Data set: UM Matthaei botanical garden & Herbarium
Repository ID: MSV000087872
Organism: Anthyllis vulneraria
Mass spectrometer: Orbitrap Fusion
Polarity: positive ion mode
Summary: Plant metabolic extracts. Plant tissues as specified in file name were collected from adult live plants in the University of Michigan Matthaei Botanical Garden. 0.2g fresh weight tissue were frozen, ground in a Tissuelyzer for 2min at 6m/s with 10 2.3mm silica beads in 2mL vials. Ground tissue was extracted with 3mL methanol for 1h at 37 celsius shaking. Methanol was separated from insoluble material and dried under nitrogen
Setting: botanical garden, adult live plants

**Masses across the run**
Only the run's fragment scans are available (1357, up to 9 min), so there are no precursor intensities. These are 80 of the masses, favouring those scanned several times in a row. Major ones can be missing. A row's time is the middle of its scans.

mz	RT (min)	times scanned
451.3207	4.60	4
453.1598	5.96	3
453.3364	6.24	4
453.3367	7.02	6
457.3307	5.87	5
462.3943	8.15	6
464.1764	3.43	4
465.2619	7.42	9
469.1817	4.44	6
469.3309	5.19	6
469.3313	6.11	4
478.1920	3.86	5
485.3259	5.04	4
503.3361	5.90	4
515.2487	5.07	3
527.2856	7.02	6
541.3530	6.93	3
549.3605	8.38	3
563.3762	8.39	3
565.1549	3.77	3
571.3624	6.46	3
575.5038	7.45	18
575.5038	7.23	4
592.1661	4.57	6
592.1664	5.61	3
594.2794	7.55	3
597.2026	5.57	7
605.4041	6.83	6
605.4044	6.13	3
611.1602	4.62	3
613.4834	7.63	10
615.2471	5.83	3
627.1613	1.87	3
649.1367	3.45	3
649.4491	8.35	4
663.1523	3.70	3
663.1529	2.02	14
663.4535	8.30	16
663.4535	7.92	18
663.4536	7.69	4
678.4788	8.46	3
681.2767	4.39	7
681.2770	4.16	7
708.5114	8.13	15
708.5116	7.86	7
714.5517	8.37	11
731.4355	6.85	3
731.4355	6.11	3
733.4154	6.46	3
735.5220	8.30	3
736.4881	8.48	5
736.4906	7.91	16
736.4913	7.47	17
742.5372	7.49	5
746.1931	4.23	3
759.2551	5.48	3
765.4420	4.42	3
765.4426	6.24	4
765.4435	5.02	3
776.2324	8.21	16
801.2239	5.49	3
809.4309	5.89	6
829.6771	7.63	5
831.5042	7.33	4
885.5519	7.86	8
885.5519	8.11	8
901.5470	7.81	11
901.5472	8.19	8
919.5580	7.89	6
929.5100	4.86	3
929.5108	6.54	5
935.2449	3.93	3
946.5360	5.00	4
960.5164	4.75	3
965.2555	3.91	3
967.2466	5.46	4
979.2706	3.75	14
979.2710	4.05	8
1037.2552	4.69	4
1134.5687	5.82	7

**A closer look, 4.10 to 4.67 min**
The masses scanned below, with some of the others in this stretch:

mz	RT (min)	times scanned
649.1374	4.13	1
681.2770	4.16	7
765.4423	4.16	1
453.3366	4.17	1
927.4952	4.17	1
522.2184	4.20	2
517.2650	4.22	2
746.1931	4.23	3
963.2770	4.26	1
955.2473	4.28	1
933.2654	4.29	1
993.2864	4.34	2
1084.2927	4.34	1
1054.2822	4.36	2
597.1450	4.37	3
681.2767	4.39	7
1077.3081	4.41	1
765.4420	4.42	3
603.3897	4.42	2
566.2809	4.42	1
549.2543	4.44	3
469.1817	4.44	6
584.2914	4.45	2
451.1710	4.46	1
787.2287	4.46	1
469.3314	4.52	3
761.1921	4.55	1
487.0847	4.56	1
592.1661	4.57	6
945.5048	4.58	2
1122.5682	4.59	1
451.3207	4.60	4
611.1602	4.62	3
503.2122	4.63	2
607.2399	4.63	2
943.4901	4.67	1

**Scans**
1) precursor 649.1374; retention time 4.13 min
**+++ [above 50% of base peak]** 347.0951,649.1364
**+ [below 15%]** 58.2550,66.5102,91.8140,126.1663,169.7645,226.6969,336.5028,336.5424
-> [M+Na]+ of C27H30O17; a weak lead is myricetin-3-rutinoside, CC1OC(OCC2OC(Oc3c(-c4cc(O)c(O)c(O)c4)oc4cc(O)cc(O)c4c3=O)C(O)C(O)C2O)C(O)C(O)C1O or something close to it. This scan alone may not settle the call.
Peak assignments: 649.1364 = C27H30NaO17+ (precursor) | 347.0951 = C12H20NaO10+
Ranked candidates for C27H30O17 [M+Na]+: myricetin-3-rutinoside, CC1OC(OCC2OC(Oc3c(-c4cc(O)c(O)c(O)c4)oc4cc(O)cc(O)c4c3=O)C(O)C(O)C2O)C(O)C(O)C1O: 0.23 | CC1OC(OCC2OC(Oc3cc(O)c4c(=O)c(O)c(-c5cc(O)c(O)c(O)c5)oc4c3)C(O)C(O)C2O)C(O)C(O)C1O: 0.10 | myricetin-O-hexosyl-deoxyhexoside, CC1OC(OC2C(Oc3c(-c4cc(O)c(O)c(O)c4)oc4cc(O)cc(O)c4c3=O)OC(CO)C(O)C2O)C(O)C(O)C1O: 0.07 | CC1OC(Oc2c(-c3cc(O)c(O)c(O)c3)oc3cc(O)cc(O)c3c2=O)C(O)C(OC2OC(CO)C(O)C(O)C2O)C1O: 0.05 | myricetin 3-O-[beta-glucosyl-(1->2)-rhamnoside], CC1OC(Oc2c(-c3cc(O)c(O)c(O)c3)oc3cc(O)cc(O)c3c2=O)C(OC2OC(CO)C(O)C(O)C2O)C(O)C1O: 0.04 | not listed: 0.51

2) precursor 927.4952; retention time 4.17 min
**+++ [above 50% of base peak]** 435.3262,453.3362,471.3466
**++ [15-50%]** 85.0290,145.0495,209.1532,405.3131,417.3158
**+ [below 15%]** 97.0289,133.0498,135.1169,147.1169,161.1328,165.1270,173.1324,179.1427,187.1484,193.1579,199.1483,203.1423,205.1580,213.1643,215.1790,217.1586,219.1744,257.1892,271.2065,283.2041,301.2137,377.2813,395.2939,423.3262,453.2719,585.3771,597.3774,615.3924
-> C47H75O18+; most likely C47H74O18 as [M+H]+. No structure assigned.
Peak assignments: 615.3924 = C36H55O8+ | 597.3774 = C36H53O7+ | 585.3771 = C35H53O7+ | 471.3466 = C30H47O4+ | 453.3362 = C30H45O3+ | 453.2719 = C21H41O10+ | 435.3262 = C30H43O2+ | 423.3262 = C29H43O2+ | 417.3158 = C30H41O+ | 395.2939 = C27H39O2+ | 271.2065 = C19H27O+ | 257.1892 = C18H25O+ | 219.1744 = C15H23O+ | 217.1586 = C15H21O+ | 215.1790 = C16H23+ | 213.1643 = C16H21+ | 209.1532 = C13H21O2+ | 199.1483 = C15H19+ | 187.1484 = C14H19+ | 179.1427 = C12H19O+ | 173.1324 = C13H17+ | 165.1270 = C11H17O+ | 161.1328 = C12H17+ | 147.1169 = C11H15+ | 135.1169 = C10H15+ | 133.0498 = C5H9O4+ | 97.0289 = C5H5O2+ | 85.0290 = C4H5O2+

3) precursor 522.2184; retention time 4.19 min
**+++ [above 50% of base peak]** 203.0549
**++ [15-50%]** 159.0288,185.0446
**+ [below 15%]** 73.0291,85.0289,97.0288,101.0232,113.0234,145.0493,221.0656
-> Level 4: C22H32O13 | [M+NH4]+.
Peak assignments: 221.0656 = C8H13O7+ | 203.0549 = C8H11O6+ | 185.0446 = C8H9O5+ | 159.0288 = C6H7O5+ | 85.0289 = C4H5O2+

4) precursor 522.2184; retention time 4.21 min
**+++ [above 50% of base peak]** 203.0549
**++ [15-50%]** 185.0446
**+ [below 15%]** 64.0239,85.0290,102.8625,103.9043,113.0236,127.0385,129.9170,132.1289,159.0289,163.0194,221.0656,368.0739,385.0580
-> Formula C22H32O13 ([M+NH4]+), rings plus double bonds: 7. No structure assigned.
Peak assignments: 221.0656 = C8H13O7+ | 203.0549 = C8H11O6+ | 185.0446 = C8H9O5+ | 159.0289 = C6H7O5+ | 85.0290 = C4H5O2+

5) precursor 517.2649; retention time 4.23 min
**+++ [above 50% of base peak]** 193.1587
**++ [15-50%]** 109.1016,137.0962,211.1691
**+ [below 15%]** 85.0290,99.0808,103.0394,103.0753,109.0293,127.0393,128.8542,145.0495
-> The ion is C25H41O11+.
Peak assignments: 211.1691 = C13H23O2+ | 193.1587 = C13H21O+ | 137.0962 = C9H13O+ | 127.0393 = C6H7O3+ | 109.1016 = C8H13+ | 103.0753 = C5H11O2+ | 103.0394 = C4H7O3+ | 99.0808 = C6H11O+ | 85.0290 = C4H5O2+

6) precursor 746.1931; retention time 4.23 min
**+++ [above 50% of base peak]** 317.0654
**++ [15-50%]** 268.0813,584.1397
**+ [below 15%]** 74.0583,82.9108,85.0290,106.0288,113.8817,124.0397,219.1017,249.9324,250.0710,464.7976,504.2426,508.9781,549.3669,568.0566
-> Neutral losses: C6H10O5 to 584.1397. Candidate ion formulas, none certain: C34H36NO18+ 0.77. If right, neutral C34H32O18, [M+NH4]+. If C34H36NO18+: assigned ions: 584.1397 C28H26NO13+, 317.0654 C16H13O7+, 268.0813 C12H14NO6+. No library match.

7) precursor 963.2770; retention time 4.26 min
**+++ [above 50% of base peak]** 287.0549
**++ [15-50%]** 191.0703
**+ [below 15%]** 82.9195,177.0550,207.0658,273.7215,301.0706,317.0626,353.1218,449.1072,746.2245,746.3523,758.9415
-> [M+H]+ of C44H50O24; a weak lead is COc1cc(C=CC(=O)OCC2OC(OC3C(Oc4c(-c5ccc(O)cc5)oc5cc(OC6OC(C)C(O)C(O)C6O)cc(O)c5c4=O)OC(CO)C(O)C3O)C(O)C(O)C2O)cc(OC)c1O or something close to it. Class: Flavonoids.
Peak assignments: 449.1072 = C21H21O11+ | 301.0706 = C16H13O6+ | 287.0549 = C15H11O6+ | 207.0658 = C11H11O4+ | 191.0703 = C11H11O3+ | 177.0550 = C10H9O3+
Ranked candidates for C44H50O24 [M+H]+: COc1cc(C=CC(=O)OCC2OC(OC3C(Oc4c(-c5ccc(O)cc5)oc5cc(OC6OC(C)C(O)C(O)C6O)cc(O)c5c4=O)OC(CO)C(O)C3O)C(O)C(O)C2O)cc(OC)c1O: 0.25 | COc1cc(C=CC(=O)OC2C(OC3C(Oc4c(-c5ccc(O)cc5)oc5cc(OC6OC(C)C(O)C(O)C6O)cc(O)c5c4=O)OC(CO)C(O)C3O)OC(CO)C(O)C2O)cc(OC)c1O: 0.05 | not listed: 0.70

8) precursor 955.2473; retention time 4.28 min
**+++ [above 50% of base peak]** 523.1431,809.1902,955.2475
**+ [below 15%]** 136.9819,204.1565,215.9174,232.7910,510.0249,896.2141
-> C43H48NaO23+; most likely C43H48O23 as [M+Na]+. No structure assigned.

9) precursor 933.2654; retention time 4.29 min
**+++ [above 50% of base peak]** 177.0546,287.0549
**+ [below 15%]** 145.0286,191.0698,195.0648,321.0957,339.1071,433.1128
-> Elutes with scan 8, and together they fit one molecule, C43H48O23, as [M+Na]+ there and [M+H]+ here. That would make the ion C43H49O23+.
Peak assignments: 433.1128 = C21H21O10+ | 287.0549 = C15H11O6+ | 177.0546 = C10H9O3+

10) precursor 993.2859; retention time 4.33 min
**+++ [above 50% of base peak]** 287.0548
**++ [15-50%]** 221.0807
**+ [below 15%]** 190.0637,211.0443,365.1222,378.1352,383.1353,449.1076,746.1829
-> The ion is C45H53O25+. Class: Flavonoids.
Peak assignments: 449.1076 = C21H21O11+ | 287.0548 = C15H11O6+ | 221.0807 = C12H13O4+

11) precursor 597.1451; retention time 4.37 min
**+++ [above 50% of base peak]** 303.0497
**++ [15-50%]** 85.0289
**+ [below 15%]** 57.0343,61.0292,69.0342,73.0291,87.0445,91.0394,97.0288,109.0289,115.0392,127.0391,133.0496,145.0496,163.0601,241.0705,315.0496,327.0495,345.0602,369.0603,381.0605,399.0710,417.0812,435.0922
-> The ion is C26H29O16+. Class: Flavonoids.
Peak assignments: 435.0922 = C20H19O11+ | 417.0812 = C20H17O10+ | 399.0710 = C20H15O9+ | 369.0603 = C19H13O8+ | 345.0602 = C17H13O8+ | 315.0496 = C16H11O7+ | 303.0497 = C15H11O7+ | 133.0496 = C5H9O4+ | 127.0391 = C6H7O3+ | 115.0392 = C5H7O3+ | 97.0288 = C5H5O2+ | 85.0289 = C4H5O2+ | 73.0291 = C3H5O2+

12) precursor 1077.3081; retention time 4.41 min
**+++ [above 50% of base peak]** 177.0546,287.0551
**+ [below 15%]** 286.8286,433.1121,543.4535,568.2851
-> C49H57O27+; most likely C49H58O28 as [M+H-H2O]+. No structure assigned. Class: Flavonoids.
Peak assignments: 433.1121 = C21H21O10+ | 287.0551 = C15H11O6+ | 177.0546 = C10H9O3+
Ranked candidates for C49H58O28 [M+H-H2O]+: COc1cc(C=CC(=O)OCC2OC(Oc3cc(O)c4c(=O)c(OC5OC(COC6OC(C)C(O)C(O)C6O)C(OC6OC(CO)C(O)C(O)C6O)C(O)C5O)c(-c5ccc(O)cc5)oc4c3)C(O)C(O)C2O)ccc1O: 0.13 | not listed: 0.87

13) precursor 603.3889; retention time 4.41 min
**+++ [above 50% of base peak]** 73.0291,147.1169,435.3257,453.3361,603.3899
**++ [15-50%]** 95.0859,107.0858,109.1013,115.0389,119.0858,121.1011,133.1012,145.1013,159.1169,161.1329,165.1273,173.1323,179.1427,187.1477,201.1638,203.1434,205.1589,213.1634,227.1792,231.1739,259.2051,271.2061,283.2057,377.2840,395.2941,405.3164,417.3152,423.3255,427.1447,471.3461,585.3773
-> The ion is C35H55O8+.
Peak assignments: 603.3899 = C35H55O8+ (precursor) | 585.3773 = C35H53O7+ (H2O lost) | 471.3461 = C30H47O4+ | 453.3361 = C30H45O3+ | 435.3257 = C30H43O2+ | 423.3255 = C29H43O2+ | 405.3164 = C29H41O+ | 395.2941 = C27H39O2+ | 377.2840 = C27H37O+ | 283.2057 = C20H27O+ | 271.2061 = C19H27O+ | 259.2051 = C18H27O+ | 231.1739 = C16H23O+ | 227.1792 = C17H23+ | 213.1634 = C16H21+ | 205.1589 = C14H21O+ | 203.1434 = C14H19O+ | 201.1638 = C15H21+ | 187.1477 = C14H19+ | 179.1427 = C12H19O+ | 173.1323 = C13H17+ | 165.1273 = C11H17O+ | 161.1329 = C12H17+ | 159.1169 = C12H15+ | 147.1169 = C11H15+ | 145.1013 = C11H13+ | 133.1012 = C10H13+ | 121.1011 = C9H13+ | 119.0858 = C9H11+ | 115.0389 = C5H7O3+ | 109.1013 = C8H13+ | 107.0858 = C8H11+ | 95.0859 = C7H11+ | 73.0291 = C3H5O2+

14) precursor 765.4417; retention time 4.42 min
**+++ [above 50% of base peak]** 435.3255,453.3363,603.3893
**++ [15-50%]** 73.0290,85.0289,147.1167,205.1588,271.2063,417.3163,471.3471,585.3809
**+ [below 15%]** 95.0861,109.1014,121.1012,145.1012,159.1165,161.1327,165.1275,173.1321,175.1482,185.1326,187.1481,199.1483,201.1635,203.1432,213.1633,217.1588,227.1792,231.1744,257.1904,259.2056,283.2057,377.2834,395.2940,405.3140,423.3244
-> The ion is C41H65O13+.
Peak assignments: 603.3893 = C35H55O8+ | 585.3809 = C35H53O7+ | 471.3471 = C30H47O4+ | 453.3363 = C30H45O3+ | 435.3255 = C30H43O2+ | 417.3163 = C30H41O+ | 405.3140 = C29H41O+ | 395.2940 = C27H39O2+ | 377.2834 = C27H37O+ | 283.2057 = C20H27O+ | 271.2063 = C19H27O+ | 259.2056 = C18H27O+ | 257.1904 = C18H25O+ | 231.1744 = C16H23O+ | 227.1792 = C17H23+ | 217.1588 = C15H21O+ | 213.1633 = C16H21+ | 205.1588 = C14H21O+ | 203.1432 = C14H19O+ | 201.1635 = C15H21+ | 199.1483 = C15H19+ | 187.1481 = C14H19+ | 185.1326 = C14H17+ | 175.1482 = C13H19+ | 173.1321 = C13H17+ | 165.1275 = C11H17O+ | 161.1327 = C12H17+ | 159.1165 = C12H15+ | 147.1167 = C11H15+ | 145.1012 = C11H13+ | 121.1012 = C9H13+ | 109.1014 = C8H13+ | 95.0861 = C7H11+ | 85.0289 = C4H5O2+ | 73.0290 = C3H5O2+

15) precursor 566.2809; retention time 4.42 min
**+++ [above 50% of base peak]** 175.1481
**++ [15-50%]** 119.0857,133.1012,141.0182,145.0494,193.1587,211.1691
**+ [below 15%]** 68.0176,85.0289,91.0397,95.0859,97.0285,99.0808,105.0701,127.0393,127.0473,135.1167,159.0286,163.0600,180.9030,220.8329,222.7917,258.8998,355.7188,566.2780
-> C25H44NO13+; most likely C25H40O13 as [M+NH4]+. No structure assigned.
Peak assignments: 566.2780 = C25H44NO13+ (precursor) | 211.1691 = C13H23O2+ | 193.1587 = C13H21O+ | 175.1481 = C13H19+ | 163.0600 = C6H11O5+ | 159.0286 = C6H7O5+ | 141.0182 = C6H5O4+ | 135.1167 = C10H15+ | 133.1012 = C10H13+ | 127.0393 = C6H7O3+ | 119.0857 = C9H11+ | 85.0289 = C4H5O2+
Ranked candidates for C25H40O13 [M+NH4]+: CC1=CC(=O)CC(C)(C)C1CCC(C)OC1OC(CO)C(O)C(O)C1OC1OC(C(=O)O)C(O)C(O)C1O: 0.35 | not listed: 0.65

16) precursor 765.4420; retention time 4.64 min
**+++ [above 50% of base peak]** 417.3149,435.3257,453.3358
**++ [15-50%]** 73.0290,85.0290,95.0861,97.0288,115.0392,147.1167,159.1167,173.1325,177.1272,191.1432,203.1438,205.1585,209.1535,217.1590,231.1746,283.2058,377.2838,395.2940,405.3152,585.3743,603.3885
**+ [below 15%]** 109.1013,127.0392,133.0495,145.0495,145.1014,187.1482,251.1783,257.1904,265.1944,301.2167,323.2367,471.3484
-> The ion is C41H65O13+.
Peak assignments: 603.3885 = C35H55O8+ | 471.3484 = C30H47O4+ | 453.3358 = C30H45O3+ | 435.3257 = C30H43O2+ | 417.3149 = C30H41O+ | 405.3152 = C29H41O+ | 395.2940 = C27H39O2+ | 377.2838 = C27H37O+ | 323.2367 = C23H31O+ | 301.2167 = C20H29O2+ | 283.2058 = C20H27O+ | 265.1944 = C20H25+ | 257.1904 = C18H25O+ | 231.1746 = C16H23O+ | 217.1590 = C15H21O+ | 209.1535 = C13H21O2+ | 205.1585 = C14H21O+ | 203.1438 = C14H19O+ | 191.1432 = C13H19O+ | 187.1482 = C14H19+ | 177.1272 = C12H17O+ | 173.1325 = C13H17+ | 159.1167 = C12H15+ | 147.1167 = C11H15+ | 145.1014 = C11H13+ | 133.0495 = C5H9O4+ | 127.0392 = C6H7O3+ | 115.0392 = C5H7O3+ | 109.1013 = C8H13+ | 97.0288 = C5H5O2+ | 95.0861 = C7H11+ | 85.0290 = C4H5O2+ | 73.0290 = C3H5O2+

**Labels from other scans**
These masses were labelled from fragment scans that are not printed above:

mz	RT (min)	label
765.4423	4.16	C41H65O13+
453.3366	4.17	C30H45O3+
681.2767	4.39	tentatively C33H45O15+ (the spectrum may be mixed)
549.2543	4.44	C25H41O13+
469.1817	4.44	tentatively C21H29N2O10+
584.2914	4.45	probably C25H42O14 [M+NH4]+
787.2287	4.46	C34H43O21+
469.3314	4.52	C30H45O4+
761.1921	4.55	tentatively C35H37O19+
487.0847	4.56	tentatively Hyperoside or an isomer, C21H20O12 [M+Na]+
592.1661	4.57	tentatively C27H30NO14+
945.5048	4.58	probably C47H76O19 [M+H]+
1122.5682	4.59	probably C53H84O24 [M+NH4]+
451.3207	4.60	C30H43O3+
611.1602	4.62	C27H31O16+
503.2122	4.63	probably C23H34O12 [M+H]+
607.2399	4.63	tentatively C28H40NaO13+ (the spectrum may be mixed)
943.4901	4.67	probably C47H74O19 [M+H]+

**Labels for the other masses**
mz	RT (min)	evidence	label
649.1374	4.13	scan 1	tentatively myricetin-3-rutinoside or an isomer, C27H30O17 [M+Na]+
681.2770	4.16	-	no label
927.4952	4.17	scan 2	probably C47H74O18 [M+H]+
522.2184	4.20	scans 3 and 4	probably C22H32O13 [M+NH4]+
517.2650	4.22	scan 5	C25H41O11+
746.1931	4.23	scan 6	no label
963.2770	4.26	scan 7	tentatively COc1cc(C=CC(=O)OCC2OC(OC3C(Oc4c(-c5ccc(O)cc5)oc5cc(OC6OC(C)C(O)C(O)C6O)cc(O)c5c4=O)OC(CO)C(O)C3O)C(O)C(O)C2O)cc(OC)c1O or an isomer, C44H50O24 [M+H]+
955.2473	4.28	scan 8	probably C43H48O23 [M+Na]+
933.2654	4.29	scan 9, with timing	probably [M+H]+ of the molecule that gives 955.2473 (C43H48O23)
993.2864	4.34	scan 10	C45H53O25+
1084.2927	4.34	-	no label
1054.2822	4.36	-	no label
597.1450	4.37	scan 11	C26H29O16+
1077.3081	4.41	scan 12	probably C49H58O28 [M+H-H2O]+
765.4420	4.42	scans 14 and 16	C41H65O13+
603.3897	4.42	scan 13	C35H55O8+
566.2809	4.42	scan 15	probably C25H40O13 [M+NH4]+
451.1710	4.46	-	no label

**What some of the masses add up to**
- At 4.28 min, 2 masses probably come from one molecule, C43H48O23: 955.2473 [M+Na]+ and 933.2654 [M+H]+.